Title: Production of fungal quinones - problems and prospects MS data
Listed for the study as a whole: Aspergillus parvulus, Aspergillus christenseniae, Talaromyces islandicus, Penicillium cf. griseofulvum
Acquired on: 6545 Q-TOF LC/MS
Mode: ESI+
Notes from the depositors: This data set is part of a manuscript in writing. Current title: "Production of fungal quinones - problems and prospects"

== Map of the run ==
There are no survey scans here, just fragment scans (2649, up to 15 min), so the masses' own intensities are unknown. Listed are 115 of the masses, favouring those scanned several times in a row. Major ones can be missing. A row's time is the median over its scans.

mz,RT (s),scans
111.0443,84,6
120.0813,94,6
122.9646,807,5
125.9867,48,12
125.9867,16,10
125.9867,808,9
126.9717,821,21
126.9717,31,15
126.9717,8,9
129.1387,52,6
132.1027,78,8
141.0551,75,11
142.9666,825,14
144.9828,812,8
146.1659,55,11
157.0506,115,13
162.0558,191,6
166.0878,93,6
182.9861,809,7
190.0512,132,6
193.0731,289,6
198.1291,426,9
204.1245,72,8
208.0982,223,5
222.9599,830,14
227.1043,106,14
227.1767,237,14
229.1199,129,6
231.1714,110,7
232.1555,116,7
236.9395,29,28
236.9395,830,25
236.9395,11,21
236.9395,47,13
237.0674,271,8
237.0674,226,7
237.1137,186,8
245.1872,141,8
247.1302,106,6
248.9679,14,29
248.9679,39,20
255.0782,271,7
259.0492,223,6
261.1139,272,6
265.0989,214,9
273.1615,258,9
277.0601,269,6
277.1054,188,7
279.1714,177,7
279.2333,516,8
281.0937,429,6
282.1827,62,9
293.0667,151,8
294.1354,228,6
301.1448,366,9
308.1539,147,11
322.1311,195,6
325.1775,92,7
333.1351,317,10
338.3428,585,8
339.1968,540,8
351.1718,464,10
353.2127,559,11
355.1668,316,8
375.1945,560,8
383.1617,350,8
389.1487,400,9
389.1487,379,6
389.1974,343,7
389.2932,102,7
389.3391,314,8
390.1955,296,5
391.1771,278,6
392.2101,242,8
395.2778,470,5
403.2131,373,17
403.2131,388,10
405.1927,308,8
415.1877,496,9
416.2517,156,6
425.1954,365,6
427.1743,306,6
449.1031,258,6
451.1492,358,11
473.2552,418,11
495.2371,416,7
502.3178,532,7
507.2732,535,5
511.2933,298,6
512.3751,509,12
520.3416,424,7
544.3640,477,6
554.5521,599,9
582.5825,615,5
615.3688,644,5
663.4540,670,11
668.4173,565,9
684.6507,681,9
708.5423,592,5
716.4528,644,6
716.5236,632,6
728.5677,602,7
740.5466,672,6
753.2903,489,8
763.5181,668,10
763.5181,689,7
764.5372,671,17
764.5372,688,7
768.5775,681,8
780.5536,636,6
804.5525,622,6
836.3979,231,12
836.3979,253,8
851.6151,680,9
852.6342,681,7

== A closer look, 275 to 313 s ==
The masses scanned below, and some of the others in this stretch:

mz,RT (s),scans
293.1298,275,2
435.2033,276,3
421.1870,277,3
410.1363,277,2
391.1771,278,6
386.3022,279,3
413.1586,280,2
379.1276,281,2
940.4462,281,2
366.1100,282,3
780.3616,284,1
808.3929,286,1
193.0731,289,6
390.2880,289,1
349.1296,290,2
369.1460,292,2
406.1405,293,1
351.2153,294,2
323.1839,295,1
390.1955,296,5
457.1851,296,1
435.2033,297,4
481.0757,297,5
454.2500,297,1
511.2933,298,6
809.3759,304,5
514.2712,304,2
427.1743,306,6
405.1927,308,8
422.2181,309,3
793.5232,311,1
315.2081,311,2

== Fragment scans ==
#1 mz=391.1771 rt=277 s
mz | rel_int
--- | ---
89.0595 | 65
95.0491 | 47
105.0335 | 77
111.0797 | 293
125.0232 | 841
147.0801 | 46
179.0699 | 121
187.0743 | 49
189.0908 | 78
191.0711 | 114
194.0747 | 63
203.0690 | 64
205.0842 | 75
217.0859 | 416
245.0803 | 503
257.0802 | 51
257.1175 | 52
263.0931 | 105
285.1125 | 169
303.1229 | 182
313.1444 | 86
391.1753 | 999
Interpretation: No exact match. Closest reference: Asteltoxin C, COc1cc(=O)oc(C=CC=CC=CC2OC3OC(C)C(C)(O)C3(C)C2O)c1C ([M+H]+ 405.1908), shifted by -14.0157 (-CH2). 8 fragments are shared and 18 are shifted. Ion C21H27O7+, neutral C21H26O7. The formula is firmer than the structure.
Peak formulas, by exact mass: 89.0595 C4H9O2+; 95.0491 C6H7O+; 105.0335 C7H5O+; 111.0797 C7H11O+; 125.0232 C6H5O3+; 179.0699 C10H11O3+; 187.0743 C12H11O2+; 189.0908 C12H13O2+; 191.0711 C11H11O3+; 203.0690 C12H11O3+ loss of C9H16O4; 205.0842 C12H13O3+ loss of C9H14O4; 217.0859 C13H13O3+ loss of C8H14O4; 245.0803 C14H13O4+ loss of C7H14O3; 257.1175 C16H17O3+ loss of C5H10O4; 285.1125 C17H17O4+ loss of C4H10O3; 303.1229 C17H19O5+ loss of C4H8O2; 391.1753 C21H27O7+ (precursor)

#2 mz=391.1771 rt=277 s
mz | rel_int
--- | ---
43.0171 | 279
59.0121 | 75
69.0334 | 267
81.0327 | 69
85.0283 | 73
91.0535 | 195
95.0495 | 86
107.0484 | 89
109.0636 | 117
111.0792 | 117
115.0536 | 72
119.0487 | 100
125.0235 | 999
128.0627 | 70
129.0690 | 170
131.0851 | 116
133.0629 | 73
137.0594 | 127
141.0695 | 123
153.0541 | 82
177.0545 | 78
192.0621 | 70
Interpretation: Likely formula C21H26O7 ([M+H]+, ion C21H27O7+).
Peak formulas, by exact mass: 43.0171 C2H3O+; 59.0121 C2H3O2+; 69.0334 C4H5O+; 81.0327 C5H5O+; 85.0283 C4H5O2+; 91.0535 C7H7+; 95.0495 C6H7O+; 107.0484 C7H7O+; 109.0636 C7H9O+; 111.0792 C7H11O+; 115.0536 C9H7+; 119.0487 C8H7O+; 125.0235 C6H5O3+; 129.0690 C10H9+; 131.0851 C10H11+; 137.0594 C8H9O2+; 141.0695 C11H9+; 153.0541 C8H9O3+; 177.0545 C10H9O3+
Chance of each structure for C21H26O7 [M+H]+: COc1cc(C=CC=CC=CC2OC3OC(C)C(C)(O)C3(C)C2O)oc(=O)c1 (in silico), p=9%; Cc1c(O)cc(=O)oc1C=CC=CC=CC1OC2OC(C)C(C)(O)C2(C)C1O (in silico), p=4%; other, p=87%

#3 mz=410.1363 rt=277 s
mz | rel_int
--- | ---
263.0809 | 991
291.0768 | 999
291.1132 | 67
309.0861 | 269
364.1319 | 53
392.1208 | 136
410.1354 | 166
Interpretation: Likely formula C21H19N3O6 ([M+H]+, ion C21H20N3O6+).
Peak formulas, by exact mass: 263.0809 C16H11N2O2+ loss of C5H9NO4; 291.0768 C17H11N2O3+ loss of C4H9NO3; 291.1132 C18H15N2O2+ loss of C3H5NO4; 309.0861 C17H13N2O4+ loss of C4H7NO2; 392.1208 C21H18N3O5+ loss of H2O; 410.1354 C21H20N3O6+ (precursor)

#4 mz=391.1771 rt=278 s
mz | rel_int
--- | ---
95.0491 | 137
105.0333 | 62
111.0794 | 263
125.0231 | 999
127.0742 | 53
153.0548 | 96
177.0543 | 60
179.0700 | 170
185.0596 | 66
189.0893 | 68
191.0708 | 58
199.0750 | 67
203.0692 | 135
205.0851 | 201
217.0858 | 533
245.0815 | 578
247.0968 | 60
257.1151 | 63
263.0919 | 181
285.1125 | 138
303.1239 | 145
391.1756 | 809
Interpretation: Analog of Asteltoxin C (COc1cc(=O)oc(C=CC=CC=CC2OC3OC(C)C(C)(O)C3(C)C2O)c1C); mass difference -14.0157, -CH2. 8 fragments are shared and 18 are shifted. Formula C21H26O7, [M+H]+. Likely change: one CH2 fewer (demethylated form or lower homolog). The formula is firmer than the structure.
Peak formulas, by exact mass: 95.0491 C6H7O+; 105.0333 C7H5O+; 111.0794 C7H11O+; 125.0231 C6H5O3+; 153.0548 C8H9O3+; 177.0543 C10H9O3+; 179.0700 C10H11O3+; 185.0596 C12H9O2+; 189.0893 C12H13O2+; 191.0708 C11H11O3+; 199.0750 C13H11O2+ loss of C8H16O5; 203.0692 C12H11O3+ loss of C9H16O4; 205.0851 C12H13O3+ loss of C9H14O4; 217.0858 C13H13O3+ loss of C8H14O4; 245.0815 C14H13O4+ loss of C7H14O3; 247.0968 C14H15O4+ loss of C7H12O3; 257.1151 C16H17O3+ loss of C5H10O4; 263.0919 C14H15O5+ loss of C7H12O2; 285.1125 C17H17O4+ loss of C4H10O3; 303.1239 C17H19O5+ loss of C4H8O2; 391.1756 C21H27O7+ (precursor)

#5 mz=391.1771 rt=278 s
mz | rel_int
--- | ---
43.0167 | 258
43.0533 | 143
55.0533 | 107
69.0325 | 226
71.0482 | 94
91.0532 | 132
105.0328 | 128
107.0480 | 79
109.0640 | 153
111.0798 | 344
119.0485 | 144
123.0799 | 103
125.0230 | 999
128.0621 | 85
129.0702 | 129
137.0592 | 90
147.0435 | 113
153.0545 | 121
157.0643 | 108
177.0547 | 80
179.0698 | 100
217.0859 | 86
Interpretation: Likely formula C21H26O7 ([M+H]+, ion C21H27O7+).
Peak formulas, by exact mass: 43.0167 C2H3O+; 43.0533 C3H7+; 55.0533 C4H7+; 69.0325 C4H5O+; 71.0482 C4H7O+; 91.0532 C7H7+; 105.0328 C7H5O+; 107.0480 C7H7O+; 109.0640 C7H9O+; 111.0798 C7H11O+; 119.0485 C8H7O+; 123.0799 C8H11O+; 125.0230 C6H5O3+; 129.0702 C10H9+; 137.0592 C8H9O2+; 147.0435 C9H7O2+; 153.0545 C8H9O3+; 157.0643 C11H9O+; 177.0547 C10H9O3+; 179.0698 C10H11O3+; 217.0859 C13H13O3+ loss of C8H14O4
Chance of each structure for C21H26O7 [M+H]+: COc1cc(C=CC=CC=CC2OC3OC(C)C(C)(O)C3(C)C2O)oc(=O)c1 (in silico), p=9%; Cc1c(O)cc(=O)oc1C=CC=CC=CC1OC2OC(C)C(C)(O)C2(C)C1O (in silico), p=4%; other, p=87%

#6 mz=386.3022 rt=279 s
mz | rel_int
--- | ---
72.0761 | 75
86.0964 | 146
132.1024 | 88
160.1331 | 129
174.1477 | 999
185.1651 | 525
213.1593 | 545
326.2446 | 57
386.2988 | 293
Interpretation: Likely formula C20H39N3O4 ([M+H]+, ion C20H40N3O4+). A better scan would help confirm this.
Peak formulas, by exact mass: 86.0964 C5H12N+; 132.1024 C6H14NO2+; 160.1331 C8H18NO2+; 174.1477 C9H20NO2+; 185.1651 C10H21N2O+; 213.1593 C11H21N2O2+ loss of C9H19NO2; 386.2988 C20H40N3O4+ (precursor)

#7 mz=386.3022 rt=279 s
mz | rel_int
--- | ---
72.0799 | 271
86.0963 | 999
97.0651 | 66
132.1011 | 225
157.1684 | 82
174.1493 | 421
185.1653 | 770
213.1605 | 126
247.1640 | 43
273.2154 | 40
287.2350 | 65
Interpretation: Likely formula C20H39N3O4 ([M+H]+, ion C20H40N3O4+).
Peak formulas, by exact mass: 72.0799 C4H10N+; 86.0963 C5H12N+; 97.0651 C6H9O+; 132.1011 C6H14NO2+; 174.1493 C9H20NO2+; 185.1653 C10H21N2O+; 213.1605 C11H21N2O2+ loss of C9H19NO2; 247.1640 C11H23N2O4+ loss of C9H17N; 273.2154 C14H29N2O3+ loss of C6H11NO

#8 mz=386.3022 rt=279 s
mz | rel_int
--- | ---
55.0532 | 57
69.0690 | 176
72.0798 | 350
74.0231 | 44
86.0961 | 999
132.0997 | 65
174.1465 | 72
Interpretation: Likely formula C20H39N3O4 ([M+H]+, ion C20H40N3O4+). A better scan would help confirm this.
Peak formulas, by exact mass: 55.0532 C4H7+; 69.0690 C5H9+; 72.0798 C4H10N+; 74.0231 C2H4NO2+; 86.0961 C5H12N+

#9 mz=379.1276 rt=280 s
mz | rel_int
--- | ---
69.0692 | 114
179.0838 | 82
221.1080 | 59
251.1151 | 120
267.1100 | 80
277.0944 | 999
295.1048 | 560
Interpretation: Tentative composition C19H20N2NaO5+. Another ion of the same compound would help confirm this.
Peak formulas, by exact mass: 69.0692 C5H9+; 221.1080 C15H13N2+ loss of C4H7NaO5; 251.1151 C14H16N2NaO+ loss of C5H4O4; 267.1100 C14H16N2NaO2+ loss of C5H4O3; 277.0944 C15H14N2NaO2+ loss of C4H6O3; 295.1048 C15H16N2NaO3+ loss of C4H4O2

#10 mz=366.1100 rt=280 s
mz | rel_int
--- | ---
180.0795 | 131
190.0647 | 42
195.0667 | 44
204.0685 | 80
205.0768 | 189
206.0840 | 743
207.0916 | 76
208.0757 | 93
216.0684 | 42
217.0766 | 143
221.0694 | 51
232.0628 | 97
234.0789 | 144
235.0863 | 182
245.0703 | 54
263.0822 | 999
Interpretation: Likely formula C19H15N3O5 ([M+H]+, ion C19H16N3O5+).
Peak formulas, by exact mass: 180.0795 C13H10N+ loss of C6H6N2O5; 190.0647 C14H8N+ loss of C5H8N2O5; 205.0768 C14H9N2+ loss of C5H7NO5; 206.0840 C14H10N2+•; 207.0916 C14H11N2+ loss of C5H5NO5; 208.0757 C14H10NO+ loss of C5H6N2O4; 217.0766 C15H9N2+ loss of C4H7NO5; 221.0694 C14H9N2O+ loss of C5H7NO4; 234.0789 C15H10N2O+•; 235.0863 C15H11N2O+ loss of C4H5NO4; 245.0703 C16H9N2O+ loss of C3H7NO4; 263.0822 C16H11N2O2+ loss of C3H5NO3
Chance of each structure for C19H15N3O5 [M+H]+: O=C(O)CNC(=O)c1cc2c([nH]c3ccccc32)c(-c2ccc(CO)o2)n1 (in silico), p=15%; other, p=85%

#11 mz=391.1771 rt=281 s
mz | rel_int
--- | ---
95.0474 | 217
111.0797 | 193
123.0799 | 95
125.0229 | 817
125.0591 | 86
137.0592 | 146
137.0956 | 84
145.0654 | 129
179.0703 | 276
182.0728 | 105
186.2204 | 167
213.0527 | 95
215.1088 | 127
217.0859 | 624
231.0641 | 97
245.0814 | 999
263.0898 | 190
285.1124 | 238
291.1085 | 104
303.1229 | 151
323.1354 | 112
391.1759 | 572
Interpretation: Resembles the [M+H]+ spectrum of Asteltoxin C (COc1cc(=O)oc(C=CC=CC=CC2OC3OC(C)C(C)(O)C3(C)C2O)c1C, m/z 405.1908); the precursor differs by -CH2. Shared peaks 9, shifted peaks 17. That gives C21H26O7 ([M+H]+). The formula is firmer than the structure.
Peak formulas, by exact mass: 111.0797 C7H11O+; 123.0799 C8H11O+; 125.0229 C6H5O3+; 125.0591 C7H9O2+; 137.0592 C8H9O2+; 145.0654 C10H9O+; 179.0703 C10H11O3+; 213.0527 C13H9O3+ loss of C8H18O4; 217.0859 C13H13O3+ loss of C8H14O4; 245.0814 C14H13O4+ loss of C7H14O3; 263.0898 C14H15O5+ loss of C7H12O2; 285.1124 C17H17O4+ loss of C4H10O3; 303.1229 C17H19O5+ loss of C4H8O2; 391.1759 C21H27O7+ (precursor)

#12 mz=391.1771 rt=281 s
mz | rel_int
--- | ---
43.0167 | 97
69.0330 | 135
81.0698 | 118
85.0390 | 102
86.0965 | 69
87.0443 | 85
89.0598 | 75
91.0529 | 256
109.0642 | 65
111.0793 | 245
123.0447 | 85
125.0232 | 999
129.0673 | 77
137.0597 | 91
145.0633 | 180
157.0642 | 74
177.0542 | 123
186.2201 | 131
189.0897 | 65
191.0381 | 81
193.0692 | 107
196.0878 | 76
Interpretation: Tentative composition C21H27O7+.
Peak formulas, by exact mass: 43.0167 C2H3O+; 69.0330 C4H5O+; 81.0698 C6H9+; 87.0443 C4H7O2+; 89.0598 C4H9O2+; 91.0529 C7H7+; 109.0642 C7H9O+; 111.0793 C7H11O+; 123.0447 C7H7O2+; 125.0232 C6H5O3+; 137.0597 C8H9O2+; 145.0633 C10H9O+; 157.0642 C11H9O+; 177.0542 C10H9O3+; 189.0897 C12H13O2+; 193.0692 C7H13O6+ loss of C14H14O

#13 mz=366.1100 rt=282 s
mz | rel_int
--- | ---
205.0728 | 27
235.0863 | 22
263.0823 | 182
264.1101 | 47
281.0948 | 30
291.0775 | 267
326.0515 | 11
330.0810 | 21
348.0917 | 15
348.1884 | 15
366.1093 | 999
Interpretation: Likely formula C19H15N3O5 ([M+H]+, ion C19H16N3O5+).
Peak formulas, by exact mass: 205.0728 C11H11NO3+•; 235.0863 C15H11N2O+ loss of C4H5NO4; 263.0823 C16H11N2O2+ loss of C3H5NO3; 291.0775 C17H11N2O3+ loss of C2H5NO2; 366.1093 C19H16N3O5+ (precursor)
Chance of each structure for C19H15N3O5 [M+H]+: O=C(O)CNC(=O)c1cc2c([nH]c3ccccc32)c(-c2ccc(CO)o2)n1 (in silico), p=14%; O=C(O)CNC(=O)c1cccc(Nc2c(Nc3ccccc3)c(=O)c2=O)c1, p=5%; O=C(O)CNC(=O)c1nc(-c2ccc(Oc3ccccc3)cn2)ccc1O, p=4%; other, p=77%

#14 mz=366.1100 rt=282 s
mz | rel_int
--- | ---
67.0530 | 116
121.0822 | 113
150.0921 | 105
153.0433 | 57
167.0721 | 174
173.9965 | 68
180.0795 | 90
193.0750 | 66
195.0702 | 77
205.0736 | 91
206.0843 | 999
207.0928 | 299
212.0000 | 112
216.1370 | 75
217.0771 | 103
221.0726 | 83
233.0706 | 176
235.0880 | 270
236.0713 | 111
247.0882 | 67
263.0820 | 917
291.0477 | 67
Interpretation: Tentative composition C19H16N3O5+.
Peak formulas, by exact mass: 67.0530 C5H7+; 167.0721 C12H9N+•; 180.0795 C13H10N+ loss of C6H6N2O5; 193.0750 C13H9N2+ loss of C6H7NO5; 206.0843 C14H10N2+•; 233.0706 C15H9N2O+ loss of C4H7NO4; 236.0713 C15H10NO2+ loss of C4H6N2O3; 263.0820 C16H11N2O2+ loss of C3H5NO3
Chance of each structure for C19H15N3O5 [M+H]+: O=C(O)CNC(=O)c1cccc(Nc2c(Nc3ccccc3)c(=O)c2=O)c1, p=20%; NC(=O)C(=O)c1c2n(c3ccnc(OCC(=O)O)c13)Cc1ccccc1C2, p=4%; other, p=76%

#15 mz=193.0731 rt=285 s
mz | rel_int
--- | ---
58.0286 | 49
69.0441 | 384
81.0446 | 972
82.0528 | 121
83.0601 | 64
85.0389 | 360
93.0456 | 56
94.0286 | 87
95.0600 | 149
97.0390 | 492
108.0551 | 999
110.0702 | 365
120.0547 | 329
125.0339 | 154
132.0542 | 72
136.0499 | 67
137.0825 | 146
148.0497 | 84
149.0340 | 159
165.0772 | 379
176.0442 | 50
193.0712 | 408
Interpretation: The ion is C8H9N4O2+.
Peak formulas, by exact mass: 58.0286 C2H4NO+ loss of C6H5N3O; 69.0441 C3H5N2+ loss of C5H4N2O2; 81.0446 C4H5N2+ loss of C4H4N2O2; 83.0601 C4H7N2+ loss of C4H2N2O2; 85.0389 C3H5N2O+ loss of C5H4N2O; 94.0286 C5H4NO+ loss of C3H5N3O; 95.0600 C5H7N2+ loss of C3H2N2O2; 97.0390 C4H5N2O+ loss of C4H4N2O; 108.0551 C5H6N3+ loss of C3H3NO2; 110.0702 C5H8N3+ loss of C3HNO2; 120.0547 C6H6N3+ loss of C2H3NO2; 125.0339 C5H5N2O2+ loss of C3H4N2; 132.0542 C7H6N3+ loss of CH3NO2; 136.0499 C6H6N3O+ loss of C2H3NO; 137.0825 C6H9N4+ loss of C2O2; 148.0497 C7H6N3O+ loss of CH3NO; 149.0340 C7H5N2O2+ loss of CH4N2; 165.0772 C7H9N4O+ loss of CO; 176.0442 C8H6N3O2+ loss of NH3; 193.0712 C8H9N4O2+ (precursor)

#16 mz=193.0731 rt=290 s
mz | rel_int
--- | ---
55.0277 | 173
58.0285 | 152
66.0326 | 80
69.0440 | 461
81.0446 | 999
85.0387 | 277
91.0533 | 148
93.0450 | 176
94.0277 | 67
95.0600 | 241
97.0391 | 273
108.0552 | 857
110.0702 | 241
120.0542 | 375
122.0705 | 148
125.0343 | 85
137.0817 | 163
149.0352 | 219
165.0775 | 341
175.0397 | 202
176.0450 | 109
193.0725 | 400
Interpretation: The ion is C8H9N4O2+.
Peak formulas, by exact mass: 58.0285 C2H4NO+ loss of C6H5N3O; 66.0326 C4H4N+ loss of C4H5N3O2; 69.0440 C3H5N2+ loss of C5H4N2O2; 81.0446 C4H5N2+ loss of C4H4N2O2; 85.0387 C3H5N2O+ loss of C5H4N2O; 93.0450 C5H5N2+ loss of C3H4N2O2; 94.0277 C5H4NO+ loss of C3H5N3O; 95.0600 C5H7N2+ loss of C3H2N2O2; 97.0391 C4H5N2O+ loss of C4H4N2O; 108.0552 C5H6N3+ loss of C3H3NO2; 110.0702 C5H8N3+ loss of C3HNO2; 120.0542 C6H6N3+ loss of C2H3NO2; 122.0705 C6H8N3+ loss of C2HNO2; 125.0343 C5H5N2O2+ loss of C3H4N2; 137.0817 C6H9N4+ loss of C2O2; 149.0352 C7H5N2O2+ loss of CH4N2; 165.0775 C7H9N4O+ loss of CO; 176.0450 C8H6N3O2+ loss of NH3; 193.0725 C8H9N4O2+ (precursor)

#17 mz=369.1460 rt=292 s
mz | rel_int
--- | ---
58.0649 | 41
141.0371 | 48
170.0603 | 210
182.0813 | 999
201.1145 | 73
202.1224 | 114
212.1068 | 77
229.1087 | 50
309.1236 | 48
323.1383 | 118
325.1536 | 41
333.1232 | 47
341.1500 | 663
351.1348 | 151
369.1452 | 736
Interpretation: Likely formula C20H20N2O5 ([M+H]+, ion C20H21N2O5+).
Peak formulas, by exact mass: 58.0649 C3H8N+; 170.0603 C11H8NO+ loss of C9H13NO4; 182.0813 C9H12NO3+ loss of C11H9NO2; 202.1224 C13H16NO+ loss of C7H5NO4; 212.1068 C14H14NO+ loss of C6H7NO4; 309.1236 C18H17N2O3+ loss of C2H4O2; 323.1383 C19H19N2O3+ loss of CH2O2; 325.1536 C19H21N2O3+ loss of CO2; 333.1232 C20H17N2O3+ loss of 2 H2O; 341.1500 C19H21N2O4+ loss of CO; 351.1348 C20H19N2O4+ loss of H2O; 369.1452 C20H21N2O5+ (precursor)

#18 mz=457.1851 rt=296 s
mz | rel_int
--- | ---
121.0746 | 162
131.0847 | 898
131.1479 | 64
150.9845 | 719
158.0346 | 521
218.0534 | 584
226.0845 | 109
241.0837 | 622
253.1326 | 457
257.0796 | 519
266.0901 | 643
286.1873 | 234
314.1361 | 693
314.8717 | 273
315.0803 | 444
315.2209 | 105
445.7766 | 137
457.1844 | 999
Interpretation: Likely formula C23H30O8 ([M+Na]+, ion C23H30NaO8+). Another ion of the same compound would help confirm this.
Peak formulas, by exact mass: 131.0847 C10H11+; 218.0534 C10H11NaO4+•; 226.0845 C11H14O5+•; 257.0796 C15H13O4+; 266.0901 C15H15NaO3+•; 314.1361 C15H22O7+•; 457.1844 C23H30NaO8+ (precursor)

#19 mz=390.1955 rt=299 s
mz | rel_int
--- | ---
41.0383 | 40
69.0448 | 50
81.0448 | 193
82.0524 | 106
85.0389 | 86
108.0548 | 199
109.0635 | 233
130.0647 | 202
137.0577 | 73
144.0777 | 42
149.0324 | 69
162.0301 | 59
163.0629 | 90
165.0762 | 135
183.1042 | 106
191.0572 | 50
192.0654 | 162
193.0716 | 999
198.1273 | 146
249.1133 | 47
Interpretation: Tentative: Roquefortine C (C22H23N5O2, [M+H]+), C=CC(C)(C)C12CC3C(=O)NC(=Cc4cnc[nH]4)C(=O)N3C1Nc1ccccc12, or a close isomer. Ambiguous: C=CC(C)(C)C12Cc3c(O)nc(Cc4c[nH]cn4)c(=O)n3C1Nc1ccccc12 fits too.
Peak formulas, by exact mass: 69.0448 C3H5N2+; 81.0448 C4H5N2+; 85.0389 C3H5N2O+; 108.0548 C5H6N3+; 130.0647 C9H8N+; 162.0301 C7H4N3O2+; 165.0762 C7H9N4O+; 183.1042 C13H13N+•; 193.0716 C8H9N4O2+ loss of C14H15N; 198.1273 C14H16N+ loss of C8H8N4O2

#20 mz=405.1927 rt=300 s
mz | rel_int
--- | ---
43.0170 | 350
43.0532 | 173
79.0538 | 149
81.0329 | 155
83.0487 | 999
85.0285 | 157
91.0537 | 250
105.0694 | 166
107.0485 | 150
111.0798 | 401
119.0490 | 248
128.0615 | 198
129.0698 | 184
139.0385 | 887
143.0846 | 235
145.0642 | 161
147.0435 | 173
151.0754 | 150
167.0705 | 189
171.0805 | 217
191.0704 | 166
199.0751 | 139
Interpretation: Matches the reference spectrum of Asteltoxin C. Formula C22H28O7, ion [M+H]+, structure C12OC(C=CC=CC=Cc3oc(=O)cc(OC)c3C)C(O)C1(C)C(C)(O)C(C)O2.
Peak formulas, by exact mass: 43.0170 C2H3O+; 79.0538 C6H7+; 81.0329 C5H5O+; 83.0487 C5H7O+; 85.0285 C4H5O2+; 91.0537 C7H7+; 105.0694 C8H9+; 107.0485 C7H7O+; 111.0798 C7H11O+; 119.0490 C8H7O+; 128.0615 C10H8+•; 129.0698 C10H9+; 139.0385 C7H7O3+ (*c1oc(=O)cc(OC)c1C); 143.0846 C11H11+; 145.0642 C10H9O+; 147.0435 C9H7O2+; 151.0754 C9H11O2+; 167.0705 C9H11O3+ (*C=Cc1oc(=O)cc(OC)c1C); 171.0805 C12H11O+; 191.0704 C11H11O3+ (*C=CC=Cc1oc(=O)cc(OC)c1C)

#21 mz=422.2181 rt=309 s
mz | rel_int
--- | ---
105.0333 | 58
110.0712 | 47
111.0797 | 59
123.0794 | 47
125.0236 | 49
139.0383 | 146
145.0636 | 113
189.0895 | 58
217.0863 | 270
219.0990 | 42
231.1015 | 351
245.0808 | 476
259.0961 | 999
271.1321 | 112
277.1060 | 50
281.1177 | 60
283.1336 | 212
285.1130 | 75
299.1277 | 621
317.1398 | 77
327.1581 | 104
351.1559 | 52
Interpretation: Appears at about the same time as scan 20, and together they fit one molecule, C22H28O7, as [M+H]+ there and [M+NH4]+ here. Tentative: Asteltoxin C (C22H28O7, [M+NH4]+), COc1cc(=O)oc(C=CC=CC=CC2OC3OC(C)C(C)(O)C3(C)C2O)c1C, or a close isomer.
Peak formulas, by exact mass: 111.0797 C7H11O+; 123.0794 C8H11O+; 139.0383 C7H7O3+; 217.0863 C13H13O3+; 231.1015 C14H15O3+ loss of C8H17NO4; 259.0961 C15H15O4+ loss of C7H17NO3; 271.1321 C17H19O3+ loss of C5H13NO4; 277.1060 C15H17O5+ loss of C7H15NO2; 327.1581 C20H23O4+; 351.1559 C22H23O4+

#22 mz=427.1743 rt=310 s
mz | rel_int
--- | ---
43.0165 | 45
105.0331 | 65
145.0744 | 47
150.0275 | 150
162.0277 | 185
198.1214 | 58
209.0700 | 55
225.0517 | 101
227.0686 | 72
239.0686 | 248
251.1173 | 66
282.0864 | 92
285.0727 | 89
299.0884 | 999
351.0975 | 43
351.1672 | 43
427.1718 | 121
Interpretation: Appears at about the same time as scan 20, and together they fit one molecule, C22H28O7, as [M+H]+ there and [M+Na]+ here. Level 3: C22H28O7 | [M+Na]+ | Asteltoxin C or isomer | COc1cc(=O)oc(C=CC=CC=CC2OC3OC(C)C(C)(O)C3(C)C2O)c1C.
Peak formulas, by exact mass: 162.0277 C7H7NaO3+•; 299.0884 C15H16NaO5+ loss of C7H12O2; 427.1718 C22H28NaO7+ (precursor)

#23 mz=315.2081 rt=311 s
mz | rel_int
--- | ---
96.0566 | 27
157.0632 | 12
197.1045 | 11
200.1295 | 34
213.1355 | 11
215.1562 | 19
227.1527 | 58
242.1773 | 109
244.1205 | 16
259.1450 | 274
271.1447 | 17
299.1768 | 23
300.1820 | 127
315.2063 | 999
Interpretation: The ion is C19H27N2O2+.
Peak formulas, by exact mass: 200.1295 C13H16N2+•; 227.1527 C15H19N2+ loss of C4H8O2; 242.1773 C16H22N2+•; 259.1450 C15H19N2O2+ loss of C4H8; 271.1447 C16H19N2O2+ loss of C3H8; 300.1820 C18H24N2O2+•; 315.2063 C19H27N2O2+ (precursor)

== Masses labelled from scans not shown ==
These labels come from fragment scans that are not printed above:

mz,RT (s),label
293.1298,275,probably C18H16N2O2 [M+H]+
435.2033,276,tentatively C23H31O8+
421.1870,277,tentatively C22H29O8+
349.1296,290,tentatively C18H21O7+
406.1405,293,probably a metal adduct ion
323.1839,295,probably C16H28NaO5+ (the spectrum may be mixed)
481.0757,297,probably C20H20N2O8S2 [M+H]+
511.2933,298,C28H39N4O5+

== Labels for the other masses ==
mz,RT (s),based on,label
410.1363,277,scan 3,probably C21H19N3O6 [M+H]+
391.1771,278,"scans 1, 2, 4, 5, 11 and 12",probably C21H26O7 [M+H]+
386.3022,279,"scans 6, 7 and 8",probably C20H39N3O4 [M+H]+
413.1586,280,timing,probably [M+Na]+ of the molecule that gives 391.1771 (C21H26O7)
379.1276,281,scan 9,tentatively C19H20N2NaO5+
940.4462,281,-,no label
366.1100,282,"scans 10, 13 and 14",probably C19H15N3O5 [M+H]+
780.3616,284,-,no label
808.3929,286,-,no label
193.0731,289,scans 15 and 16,C8H9N4O2+
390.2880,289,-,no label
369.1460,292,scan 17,probably C20H20N2O5 [M+H]+
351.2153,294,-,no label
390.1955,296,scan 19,"tentatively Roquefortine C or an isomer, C22H23N5O2 [M+H]+"
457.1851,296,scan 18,probably C23H30O8 [M+Na]+
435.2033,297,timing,probably [M+H]+ of the molecule that gives 457.1851 (C23H30O8)
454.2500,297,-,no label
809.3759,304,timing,probably [2M+H]+ of the molecule that gives 405.1927 (putatively Asteltoxin C)
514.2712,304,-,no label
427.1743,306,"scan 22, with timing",probably [M+Na]+ of the molecule that gives 405.1927 (putatively Asteltoxin C)
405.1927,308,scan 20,"putatively Asteltoxin C, C22H28O7 [M+H]+"
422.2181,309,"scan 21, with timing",probably [M+NH4]+ of the molecule that gives 405.1927 (putatively Asteltoxin C)
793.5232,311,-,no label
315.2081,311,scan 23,C19H27N2O2+

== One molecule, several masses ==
- At 278 s, 2 masses probably come from one molecule, C21H26O7: 391.1771 [M+H]+ and 413.1586 [M+Na]+.
- At 296 s, 2 masses probably come from one molecule, C23H30O8: 457.1851 [M+Na]+ and 435.2033 [M+H]+.
- At 308 s, 4 masses probably come from one molecule, putatively Asteltoxin C (C22H28O7): 405.1927 [M+H]+, 427.1743 [M+Na]+, 422.2181 [M+NH4]+ and 809.3759 [2M+H]+.